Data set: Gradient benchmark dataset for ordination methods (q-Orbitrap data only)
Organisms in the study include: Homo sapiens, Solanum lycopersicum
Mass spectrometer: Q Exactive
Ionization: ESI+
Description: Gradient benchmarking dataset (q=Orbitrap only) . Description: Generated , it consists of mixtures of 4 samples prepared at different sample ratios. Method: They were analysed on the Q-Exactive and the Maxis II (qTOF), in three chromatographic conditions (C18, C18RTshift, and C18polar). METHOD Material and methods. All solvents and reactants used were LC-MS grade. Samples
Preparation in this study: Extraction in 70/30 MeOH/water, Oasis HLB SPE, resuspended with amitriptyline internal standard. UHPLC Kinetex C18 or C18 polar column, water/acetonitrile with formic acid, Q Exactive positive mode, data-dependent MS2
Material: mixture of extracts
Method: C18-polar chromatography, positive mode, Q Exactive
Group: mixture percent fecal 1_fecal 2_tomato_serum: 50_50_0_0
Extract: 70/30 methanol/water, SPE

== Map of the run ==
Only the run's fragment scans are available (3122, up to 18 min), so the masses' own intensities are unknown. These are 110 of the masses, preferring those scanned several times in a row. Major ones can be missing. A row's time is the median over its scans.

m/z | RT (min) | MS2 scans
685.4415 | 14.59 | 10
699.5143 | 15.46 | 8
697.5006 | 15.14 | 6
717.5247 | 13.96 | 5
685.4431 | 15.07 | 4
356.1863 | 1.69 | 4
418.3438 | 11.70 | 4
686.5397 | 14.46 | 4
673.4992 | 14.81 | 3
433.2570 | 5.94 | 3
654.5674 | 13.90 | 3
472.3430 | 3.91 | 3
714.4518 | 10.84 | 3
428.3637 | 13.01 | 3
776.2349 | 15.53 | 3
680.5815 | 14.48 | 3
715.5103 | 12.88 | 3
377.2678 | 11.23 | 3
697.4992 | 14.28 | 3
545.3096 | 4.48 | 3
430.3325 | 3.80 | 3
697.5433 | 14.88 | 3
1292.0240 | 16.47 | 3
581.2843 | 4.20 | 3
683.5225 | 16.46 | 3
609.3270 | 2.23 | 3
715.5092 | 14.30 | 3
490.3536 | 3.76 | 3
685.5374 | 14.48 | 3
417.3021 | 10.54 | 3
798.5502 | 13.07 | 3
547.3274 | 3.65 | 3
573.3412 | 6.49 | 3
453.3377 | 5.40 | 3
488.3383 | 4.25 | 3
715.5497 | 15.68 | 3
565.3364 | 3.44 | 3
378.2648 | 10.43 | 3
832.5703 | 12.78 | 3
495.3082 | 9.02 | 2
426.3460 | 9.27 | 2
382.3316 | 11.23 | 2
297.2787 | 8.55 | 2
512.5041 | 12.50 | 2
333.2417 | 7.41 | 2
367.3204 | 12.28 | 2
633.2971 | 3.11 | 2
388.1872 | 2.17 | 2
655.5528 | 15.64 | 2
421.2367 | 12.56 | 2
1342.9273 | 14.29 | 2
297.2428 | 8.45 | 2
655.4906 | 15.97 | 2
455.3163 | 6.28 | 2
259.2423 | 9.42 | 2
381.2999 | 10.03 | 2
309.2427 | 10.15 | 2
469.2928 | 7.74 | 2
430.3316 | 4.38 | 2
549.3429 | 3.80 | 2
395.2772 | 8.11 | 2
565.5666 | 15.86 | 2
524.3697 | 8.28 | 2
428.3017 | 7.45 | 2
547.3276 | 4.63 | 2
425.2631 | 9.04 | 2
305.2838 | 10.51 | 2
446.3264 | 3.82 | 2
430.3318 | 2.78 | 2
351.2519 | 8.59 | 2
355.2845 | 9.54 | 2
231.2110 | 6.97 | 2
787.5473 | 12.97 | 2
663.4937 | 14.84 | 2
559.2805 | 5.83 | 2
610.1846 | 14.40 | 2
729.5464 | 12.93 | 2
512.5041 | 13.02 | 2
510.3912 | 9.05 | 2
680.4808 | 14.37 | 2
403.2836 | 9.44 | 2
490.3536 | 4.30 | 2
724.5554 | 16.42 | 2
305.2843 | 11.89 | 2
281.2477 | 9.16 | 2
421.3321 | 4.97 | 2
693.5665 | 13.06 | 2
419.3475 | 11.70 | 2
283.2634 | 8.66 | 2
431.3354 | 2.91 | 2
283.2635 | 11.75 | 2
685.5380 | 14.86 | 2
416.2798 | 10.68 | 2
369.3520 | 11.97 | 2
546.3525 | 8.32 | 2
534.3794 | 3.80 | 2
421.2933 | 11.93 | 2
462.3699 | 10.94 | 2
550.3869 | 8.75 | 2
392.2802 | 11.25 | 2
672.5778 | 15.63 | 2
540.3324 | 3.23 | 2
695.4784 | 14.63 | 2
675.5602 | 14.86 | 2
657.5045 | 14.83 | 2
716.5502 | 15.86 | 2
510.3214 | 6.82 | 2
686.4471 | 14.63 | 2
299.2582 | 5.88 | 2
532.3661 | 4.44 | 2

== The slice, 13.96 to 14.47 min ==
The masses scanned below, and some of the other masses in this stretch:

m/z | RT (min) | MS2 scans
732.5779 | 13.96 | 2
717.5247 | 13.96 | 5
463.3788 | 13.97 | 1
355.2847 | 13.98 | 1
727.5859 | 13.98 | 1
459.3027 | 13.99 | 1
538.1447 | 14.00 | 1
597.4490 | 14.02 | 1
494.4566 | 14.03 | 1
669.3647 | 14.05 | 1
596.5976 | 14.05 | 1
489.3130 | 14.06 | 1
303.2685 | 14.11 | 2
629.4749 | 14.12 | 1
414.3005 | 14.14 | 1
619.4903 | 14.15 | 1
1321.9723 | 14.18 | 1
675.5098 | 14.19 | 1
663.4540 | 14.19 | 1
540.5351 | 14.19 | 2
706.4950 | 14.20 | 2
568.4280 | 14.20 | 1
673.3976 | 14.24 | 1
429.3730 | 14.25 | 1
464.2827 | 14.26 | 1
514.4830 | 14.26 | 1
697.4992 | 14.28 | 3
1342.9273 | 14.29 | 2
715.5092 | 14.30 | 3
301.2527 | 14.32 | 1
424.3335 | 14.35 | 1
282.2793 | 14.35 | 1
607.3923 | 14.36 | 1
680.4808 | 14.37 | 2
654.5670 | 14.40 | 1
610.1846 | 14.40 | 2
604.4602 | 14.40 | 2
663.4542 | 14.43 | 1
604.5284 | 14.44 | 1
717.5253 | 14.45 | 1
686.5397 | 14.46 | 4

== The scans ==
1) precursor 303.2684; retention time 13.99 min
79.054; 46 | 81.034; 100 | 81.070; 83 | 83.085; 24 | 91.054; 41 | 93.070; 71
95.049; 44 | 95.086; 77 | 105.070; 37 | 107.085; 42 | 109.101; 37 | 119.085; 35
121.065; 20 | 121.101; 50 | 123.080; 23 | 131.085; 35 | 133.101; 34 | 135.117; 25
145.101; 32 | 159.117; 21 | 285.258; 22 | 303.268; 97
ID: Ion formula C21H35O+; adduct and structure open. (p = 1.00).
Chance of each structure for C21H34O [M+H]+: 2-[(8Z,11Z)-heptadeca-8,11-dienyl]furan, CCCCCC=CCC=CCCCCCCCc1ccco1, p=0.11 | none of these, p=0.89

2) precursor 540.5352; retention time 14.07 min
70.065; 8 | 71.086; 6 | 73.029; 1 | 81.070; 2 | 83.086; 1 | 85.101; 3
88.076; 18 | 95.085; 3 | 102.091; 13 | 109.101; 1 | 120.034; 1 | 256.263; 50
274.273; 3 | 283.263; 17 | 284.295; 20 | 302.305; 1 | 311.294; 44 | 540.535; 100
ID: Fragment formulas: 311.294 C20H39O2+, 284.295 C18H38NO+, 256.263 C16H34NO+. Ion formula C34H70NO3+; adduct and structure open. (p = 0.99)

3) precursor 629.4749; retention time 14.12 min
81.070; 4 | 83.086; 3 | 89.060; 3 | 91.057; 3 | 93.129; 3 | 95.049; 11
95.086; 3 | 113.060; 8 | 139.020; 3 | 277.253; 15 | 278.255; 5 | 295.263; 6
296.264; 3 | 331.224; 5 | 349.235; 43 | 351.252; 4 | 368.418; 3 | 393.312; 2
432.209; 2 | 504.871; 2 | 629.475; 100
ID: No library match. No formula scored well. Small ions: 113.060 C6H9O2+, 95.049 C6H7O+, 89.060 C4H9O2+, 83.086 C6H11+, 81.070 C6H9+.

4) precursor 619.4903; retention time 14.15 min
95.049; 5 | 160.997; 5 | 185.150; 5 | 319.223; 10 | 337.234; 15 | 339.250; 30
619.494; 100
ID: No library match. Ranked ion formulas (unconfirmed): C33H67N2O8+ 0.20. Small ions: 95.049 C6H7O+.

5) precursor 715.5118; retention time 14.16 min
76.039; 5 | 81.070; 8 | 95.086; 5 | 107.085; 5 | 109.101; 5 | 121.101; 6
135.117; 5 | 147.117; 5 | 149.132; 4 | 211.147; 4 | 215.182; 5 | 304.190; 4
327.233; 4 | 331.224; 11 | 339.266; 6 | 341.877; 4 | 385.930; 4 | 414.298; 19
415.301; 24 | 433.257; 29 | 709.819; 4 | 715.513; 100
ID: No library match. No formula scored well. Small ions: 147.117 C11H15+, 109.101 C8H13+, 107.085 C8H11+, 81.070 C6H9+, 76.039 C2H6NO2+.

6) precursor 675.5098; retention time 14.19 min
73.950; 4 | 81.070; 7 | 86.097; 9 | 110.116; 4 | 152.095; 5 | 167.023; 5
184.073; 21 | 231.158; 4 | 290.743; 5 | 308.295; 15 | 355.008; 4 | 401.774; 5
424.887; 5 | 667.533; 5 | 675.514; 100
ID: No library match. Ranked ion formulas (unconfirmed): C35H71N4O6S+ 0.08. Small ions: 86.097 C5H12N+, 81.070 C6H9+.

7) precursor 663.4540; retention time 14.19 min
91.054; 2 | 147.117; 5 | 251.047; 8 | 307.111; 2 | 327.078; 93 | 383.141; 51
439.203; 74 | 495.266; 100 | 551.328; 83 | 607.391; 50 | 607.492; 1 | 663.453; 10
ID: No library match. Ranked ion formulas (unconfirmed): C42H64O4P+ 0.62. If right, neutral C42H63O4P, [M+H]+. Assuming C42H64O4P+: assigned ions: 607.391 C38H56O4P+, 551.328 C34H48O4P+, 495.266 C30H40O4P+, 439.203 C26H32O4P+, 383.141 C22H24O4P+, 327.078 C18H16O4P+. Precursor loses C4H8 to 607.391.

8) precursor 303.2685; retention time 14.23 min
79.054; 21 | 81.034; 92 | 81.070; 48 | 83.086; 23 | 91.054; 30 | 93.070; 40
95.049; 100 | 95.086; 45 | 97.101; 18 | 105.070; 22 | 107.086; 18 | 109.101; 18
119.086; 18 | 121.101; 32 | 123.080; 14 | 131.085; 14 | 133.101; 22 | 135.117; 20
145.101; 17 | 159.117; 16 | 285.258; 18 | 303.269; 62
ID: Assigned product ions: 95.086 C7H11+, 95.049 C6H7O+, 93.070 C7H9+, 91.054 C7H7+, 81.070 C6H9+, 81.034 C5H5O+. Ion formula C21H35O+; adduct and structure open. (p = 1.00).
Chance of each structure for C21H34O [M+H]+: 2-[(8Z,11Z)-heptadeca-8,11-dienyl]furan, CCCCCC=CCC=CCCCCCCCc1ccco1, p=0.11 | none of these, p=0.89

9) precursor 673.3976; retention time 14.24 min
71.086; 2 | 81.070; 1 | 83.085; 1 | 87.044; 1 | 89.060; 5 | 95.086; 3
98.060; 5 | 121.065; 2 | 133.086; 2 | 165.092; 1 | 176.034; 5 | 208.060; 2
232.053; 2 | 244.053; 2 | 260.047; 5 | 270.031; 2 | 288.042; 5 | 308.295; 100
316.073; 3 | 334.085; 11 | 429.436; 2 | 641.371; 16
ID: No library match. No formula scored well. Precursor loses CH4O to 641.371. Small ions: 98.060 C5H8NO+.

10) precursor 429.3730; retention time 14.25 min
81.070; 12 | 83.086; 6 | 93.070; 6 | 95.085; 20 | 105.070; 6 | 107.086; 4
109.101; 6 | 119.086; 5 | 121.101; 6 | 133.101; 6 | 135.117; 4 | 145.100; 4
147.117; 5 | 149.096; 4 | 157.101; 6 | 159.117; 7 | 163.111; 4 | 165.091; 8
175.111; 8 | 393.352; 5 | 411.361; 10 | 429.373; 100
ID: Fragment formulas: 411.361 C29H47O+, 165.091 C10H13O2+, 95.085 C7H11+, 81.070 C6H9+. [M+H]+ of C29H48O2; a weak lead is CCC(CCC(C)C1CCC2C3C(=O)C=C4CC(O)CCC4(C)C3CCC12C)C(C)C or something close to it. (p = 0.51). Class: Steroids and steroid derivatives.
Chance of each structure for C29H48O2 [M+H]+: CCC(CCC(C)C1CCC2C3C(=O)C=C4CC(O)CCC4(C)C3CCC12C)C(C)C, p=0.19 | Stigmastane-3,6-dione, CCC(CCC(C)C1CCC2C3CC(=O)C4CC(=O)CCC4(C)C3CCC12C)C(C)C, p=0.05 | CCC(CCC(C)C1CCC2C3C(C=O)=C4CC(O)CCC4(C)C3CCC12C)C(C)C, p=0.05 | CCC(CCC(C)C1CCC2C3C(=O)C(=O)C4CCCCC4(C)C3CCC12C)C(C)C, p=0.04 | CC(C)C(CCO)CCC(C)C1CCC2C3C(=O)C=C4CCCCC4(C)C3CCC12C, p=0.03 | none of these, p=0.64

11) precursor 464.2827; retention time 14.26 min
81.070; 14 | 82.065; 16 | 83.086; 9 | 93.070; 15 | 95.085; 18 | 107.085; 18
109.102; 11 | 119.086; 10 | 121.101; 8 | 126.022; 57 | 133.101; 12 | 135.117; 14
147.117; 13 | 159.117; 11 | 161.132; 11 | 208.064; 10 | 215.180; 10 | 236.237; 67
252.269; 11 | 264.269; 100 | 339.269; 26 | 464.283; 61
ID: Assigned product ions: 339.269 C24H35O+, 264.269 C18H34N+, 236.237 C16H30N+, 126.022 C2H8NO3S+. [M+H-2H2O]+ of C26H45NO6S; best candidate, uncertain: Taurodeoxycholic acid, CC(CCC(=O)NCCS(=O)(=O)O)C1CCC2C3CCC4CC(O)CCC4(C)C3CC(O)C12C. (p = 0.66). Class: Steroids and steroid derivatives.
Chance of each structure: Taurodeoxycholic acid, CC(CCC(=O)NCCS(=O)(=O)O)C1CCC2C3CCC4CC(O)CCC4(C)C3CC(O)C12C as [M+H-2H2O]+, p=0.66 | CC(CCC(=O)NCCS(=O)(=O)O)C1CCC2=C3CCC4CC(O)CCC4(C)C3CCC21C as [M+H-H2O]+, p=0.08 | none of these, p=0.26

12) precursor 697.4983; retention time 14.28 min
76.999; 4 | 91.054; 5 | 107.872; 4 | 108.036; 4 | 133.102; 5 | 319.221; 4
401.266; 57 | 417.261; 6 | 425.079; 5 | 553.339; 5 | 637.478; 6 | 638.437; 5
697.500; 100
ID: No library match. No formula scored well. Precursor loses C2H4O2 to 637.478. Small ions: 91.054 C7H7+.

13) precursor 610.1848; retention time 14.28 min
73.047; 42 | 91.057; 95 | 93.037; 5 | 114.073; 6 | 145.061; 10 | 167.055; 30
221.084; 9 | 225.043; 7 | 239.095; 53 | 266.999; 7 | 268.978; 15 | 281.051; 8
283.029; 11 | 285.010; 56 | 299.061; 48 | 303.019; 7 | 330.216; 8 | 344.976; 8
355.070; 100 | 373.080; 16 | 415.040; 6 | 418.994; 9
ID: Reads as siloxane background ion. (p = 0.95)

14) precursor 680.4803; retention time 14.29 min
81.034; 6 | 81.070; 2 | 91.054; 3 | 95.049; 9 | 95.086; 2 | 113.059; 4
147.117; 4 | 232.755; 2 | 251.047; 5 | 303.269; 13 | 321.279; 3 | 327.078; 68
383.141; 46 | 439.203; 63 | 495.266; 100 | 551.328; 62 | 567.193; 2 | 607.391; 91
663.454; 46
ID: Fragments: 607.391 C38H56O4P+, 495.266 C30H40O4P+. Likely Tris(2,4-di-tert-butylphenyl)phosphate, CC(C)(C)c1ccc(OP(=O)(Oc2ccc(C(C)(C)C)cc2C(C)(C)C)Oc2ccc(C(C)(C)C)cc2C(C)(C)C)c(C(C)(C)C)c1 (C42H63O4P, [M+NH4]+). (p = 0.82). Class: Organic phosphoric acids and derivatives.
Chance of each structure for C42H63O4P [M+NH4]+: Tris(2,4-di-tert-butylphenyl)phosphate, CC(C)(C)c1ccc(OP(=O)(Oc2ccc(C(C)(C)C)cc2C(C)(C)C)Oc2ccc(C(C)(C)C)cc2C(C)(C)C)c(C(C)(C)C)c1, p=0.82 | none of these, p=0.18

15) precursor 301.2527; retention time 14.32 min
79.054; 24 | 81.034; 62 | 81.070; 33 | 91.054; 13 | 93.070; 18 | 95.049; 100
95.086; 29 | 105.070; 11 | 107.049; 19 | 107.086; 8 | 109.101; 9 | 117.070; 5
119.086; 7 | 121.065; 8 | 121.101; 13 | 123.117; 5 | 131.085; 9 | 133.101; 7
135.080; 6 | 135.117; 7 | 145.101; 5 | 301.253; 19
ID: Assigned ions: 95.049 C6H7O+, 81.034 C5H5O+. Ion formula C21H33O+; adduct and structure open. (p = 0.99).
Chance of each structure: 2-[(1E,8Z,11Z)-heptadeca-1,8,11-trienyl]furan, CCCCCC=CCC=CCCCCCC=Cc1ccco1 as [M+H]+, p=0.44 | 1,4-Epoxy-16-hydroxyheneicos-1,3,12,14-tetraene, CCCCCC(O)C=CC=CCCCCCCCc1ccco1 as [M+H-H2O]+, p=0.09 | none of these, p=0.47

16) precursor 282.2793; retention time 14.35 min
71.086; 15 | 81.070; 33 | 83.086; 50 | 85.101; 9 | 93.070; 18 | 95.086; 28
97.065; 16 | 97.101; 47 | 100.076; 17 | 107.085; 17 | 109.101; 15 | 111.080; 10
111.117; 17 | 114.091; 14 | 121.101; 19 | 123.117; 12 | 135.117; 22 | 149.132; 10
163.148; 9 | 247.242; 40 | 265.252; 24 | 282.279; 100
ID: Assigned ions: 247.242 C18H31+, 97.101 C7H13+, 83.086 C6H11+. Ion formula C18H36NO+; adduct and structure open. (p = 1.00) Class: Fatty Acyls. Possibly formed in the source.

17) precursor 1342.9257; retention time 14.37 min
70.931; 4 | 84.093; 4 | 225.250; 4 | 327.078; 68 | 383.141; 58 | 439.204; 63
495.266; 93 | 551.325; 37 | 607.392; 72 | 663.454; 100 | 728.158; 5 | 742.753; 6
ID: Appears at about the same time as scan 14, and together they fit one molecule, C42H63O4P, as [M+NH4]+ there and [2M+NH4]+ here. The ion is then C84H130NO8P2+.

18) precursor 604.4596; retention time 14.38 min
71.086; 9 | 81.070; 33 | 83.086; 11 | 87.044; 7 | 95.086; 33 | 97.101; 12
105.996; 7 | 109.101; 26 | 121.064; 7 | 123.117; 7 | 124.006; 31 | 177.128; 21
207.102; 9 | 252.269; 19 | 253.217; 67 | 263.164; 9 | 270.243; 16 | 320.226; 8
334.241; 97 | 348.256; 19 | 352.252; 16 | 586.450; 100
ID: Fragment formulas: 586.450 C33H64NO5S+, 334.241 C17H36NO3S+, 253.217 C16H29O2+, 81.070 C6H9+. Likely formula C33H65NO6S ([M+H]+, ion C33H66NO6S+). (p = 0.80) Class: Fatty Acyls.

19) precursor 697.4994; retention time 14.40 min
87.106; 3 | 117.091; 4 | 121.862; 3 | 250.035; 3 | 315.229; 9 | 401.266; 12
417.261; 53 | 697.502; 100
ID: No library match. Ranked ion formulas (unconfirmed): C38H69N2O9+ 0.24. Small ions: 117.091 C6H13O2+.

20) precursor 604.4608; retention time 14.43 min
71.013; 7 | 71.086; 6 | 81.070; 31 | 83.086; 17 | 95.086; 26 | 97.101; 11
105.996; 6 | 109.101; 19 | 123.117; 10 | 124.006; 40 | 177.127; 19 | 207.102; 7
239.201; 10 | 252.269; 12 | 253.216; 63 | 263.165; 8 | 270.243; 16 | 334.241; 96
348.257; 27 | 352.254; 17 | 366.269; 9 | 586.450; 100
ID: Likely formula C33H65NO6S ([M+H]+, ion C33H66NO6S+). (p = 0.81) Class: Fatty Acyls.

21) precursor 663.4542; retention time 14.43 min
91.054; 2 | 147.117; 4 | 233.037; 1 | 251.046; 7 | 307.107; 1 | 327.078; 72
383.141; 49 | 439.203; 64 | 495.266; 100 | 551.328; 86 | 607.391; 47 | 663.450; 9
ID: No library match. Ranked ion formulas (unconfirmed): C42H64O4P+ 0.74. If right, neutral C42H63O4P, [M+H]+. Assuming C42H64O4P+: assigned ions: 607.391 C38H56O4P+, 551.328 C34H48O4P+, 495.266 C30H40O4P+, 439.203 C26H32O4P+, 383.141 C22H24O4P+, 327.078 C18H16O4P+. Precursor loses C4H8 to 607.391.

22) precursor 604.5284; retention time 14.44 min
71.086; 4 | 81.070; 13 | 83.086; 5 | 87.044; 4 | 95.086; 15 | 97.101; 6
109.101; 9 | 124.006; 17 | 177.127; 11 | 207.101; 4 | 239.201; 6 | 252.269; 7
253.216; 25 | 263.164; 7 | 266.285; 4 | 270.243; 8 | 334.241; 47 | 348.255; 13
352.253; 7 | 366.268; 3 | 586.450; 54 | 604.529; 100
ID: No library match. No formula scored well. Small ions: 109.101 C8H13+, 97.101 C7H13+, 95.086 C7H11+, 83.086 C6H11+, 81.070 C6H9+.

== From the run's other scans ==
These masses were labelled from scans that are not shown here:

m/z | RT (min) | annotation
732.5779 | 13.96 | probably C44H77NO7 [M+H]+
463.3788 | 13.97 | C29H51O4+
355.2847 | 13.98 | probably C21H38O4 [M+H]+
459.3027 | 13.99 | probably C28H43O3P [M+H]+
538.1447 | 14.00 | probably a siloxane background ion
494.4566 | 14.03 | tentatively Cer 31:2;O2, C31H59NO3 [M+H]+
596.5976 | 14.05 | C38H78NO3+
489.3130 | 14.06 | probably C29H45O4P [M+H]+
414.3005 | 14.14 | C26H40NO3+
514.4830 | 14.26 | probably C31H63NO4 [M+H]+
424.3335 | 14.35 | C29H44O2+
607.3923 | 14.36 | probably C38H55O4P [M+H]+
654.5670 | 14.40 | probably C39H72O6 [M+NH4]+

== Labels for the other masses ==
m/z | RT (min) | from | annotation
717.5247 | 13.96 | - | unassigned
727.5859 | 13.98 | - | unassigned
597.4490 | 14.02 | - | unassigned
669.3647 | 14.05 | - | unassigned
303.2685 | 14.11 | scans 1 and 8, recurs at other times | C21H35O+ (perhaps background, or a peak's tail)
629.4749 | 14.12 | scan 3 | unassigned
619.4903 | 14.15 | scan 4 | unassigned
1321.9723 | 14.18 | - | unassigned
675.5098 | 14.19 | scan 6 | unassigned
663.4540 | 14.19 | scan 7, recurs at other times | unassigned (perhaps background, or a peak's tail)
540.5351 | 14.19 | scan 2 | C34H70NO3+
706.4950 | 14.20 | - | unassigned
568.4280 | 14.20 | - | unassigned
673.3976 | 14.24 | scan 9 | unassigned
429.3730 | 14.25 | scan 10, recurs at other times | tentatively CCC(CCC(C)C1CCC2C3C(=O)C=C4CC(O)CCC4(C)C3CCC12C)C(C)C or an isomer, C29H48O2 [M+H]+ (perhaps background, or a peak's tail)
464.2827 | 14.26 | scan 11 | tentatively Taurodeoxycholic acid, C26H45NO6S [M+H-2H2O]+
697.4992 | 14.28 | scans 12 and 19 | unassigned
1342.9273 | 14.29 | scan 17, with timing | probably [2M+NH4]+ of the molecule that gives 680.4808 (likely Tris(2,4-di-tert-butylphenyl)phosphate), usually a lab contaminant
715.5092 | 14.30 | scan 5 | unassigned
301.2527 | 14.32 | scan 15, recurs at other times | C21H33O+ (perhaps background, or a peak's tail)
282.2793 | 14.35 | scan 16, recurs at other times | C18H36NO+ (perhaps background, or a peak's tail)
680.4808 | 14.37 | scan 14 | likely Tris(2,4-di-tert-butylphenyl)phosphate, C42H63O4P [M+NH4]+, usually a lab contaminant
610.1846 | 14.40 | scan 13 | probably a siloxane background ion
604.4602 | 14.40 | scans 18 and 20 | probably C33H65NO6S [M+H]+
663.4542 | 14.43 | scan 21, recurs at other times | unassigned (perhaps background, or a peak's tail)
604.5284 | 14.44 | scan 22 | unassigned
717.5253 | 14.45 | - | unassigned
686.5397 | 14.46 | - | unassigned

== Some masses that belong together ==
- At 14.37 min, 2 masses probably come from one molecule, likely Tris(2,4-di-tert-butylphenyl)phosphate (C42H63O4P), usually a lab contaminant: 680.4808 [M+NH4]+ and 1342.9273 [2M+NH4]+.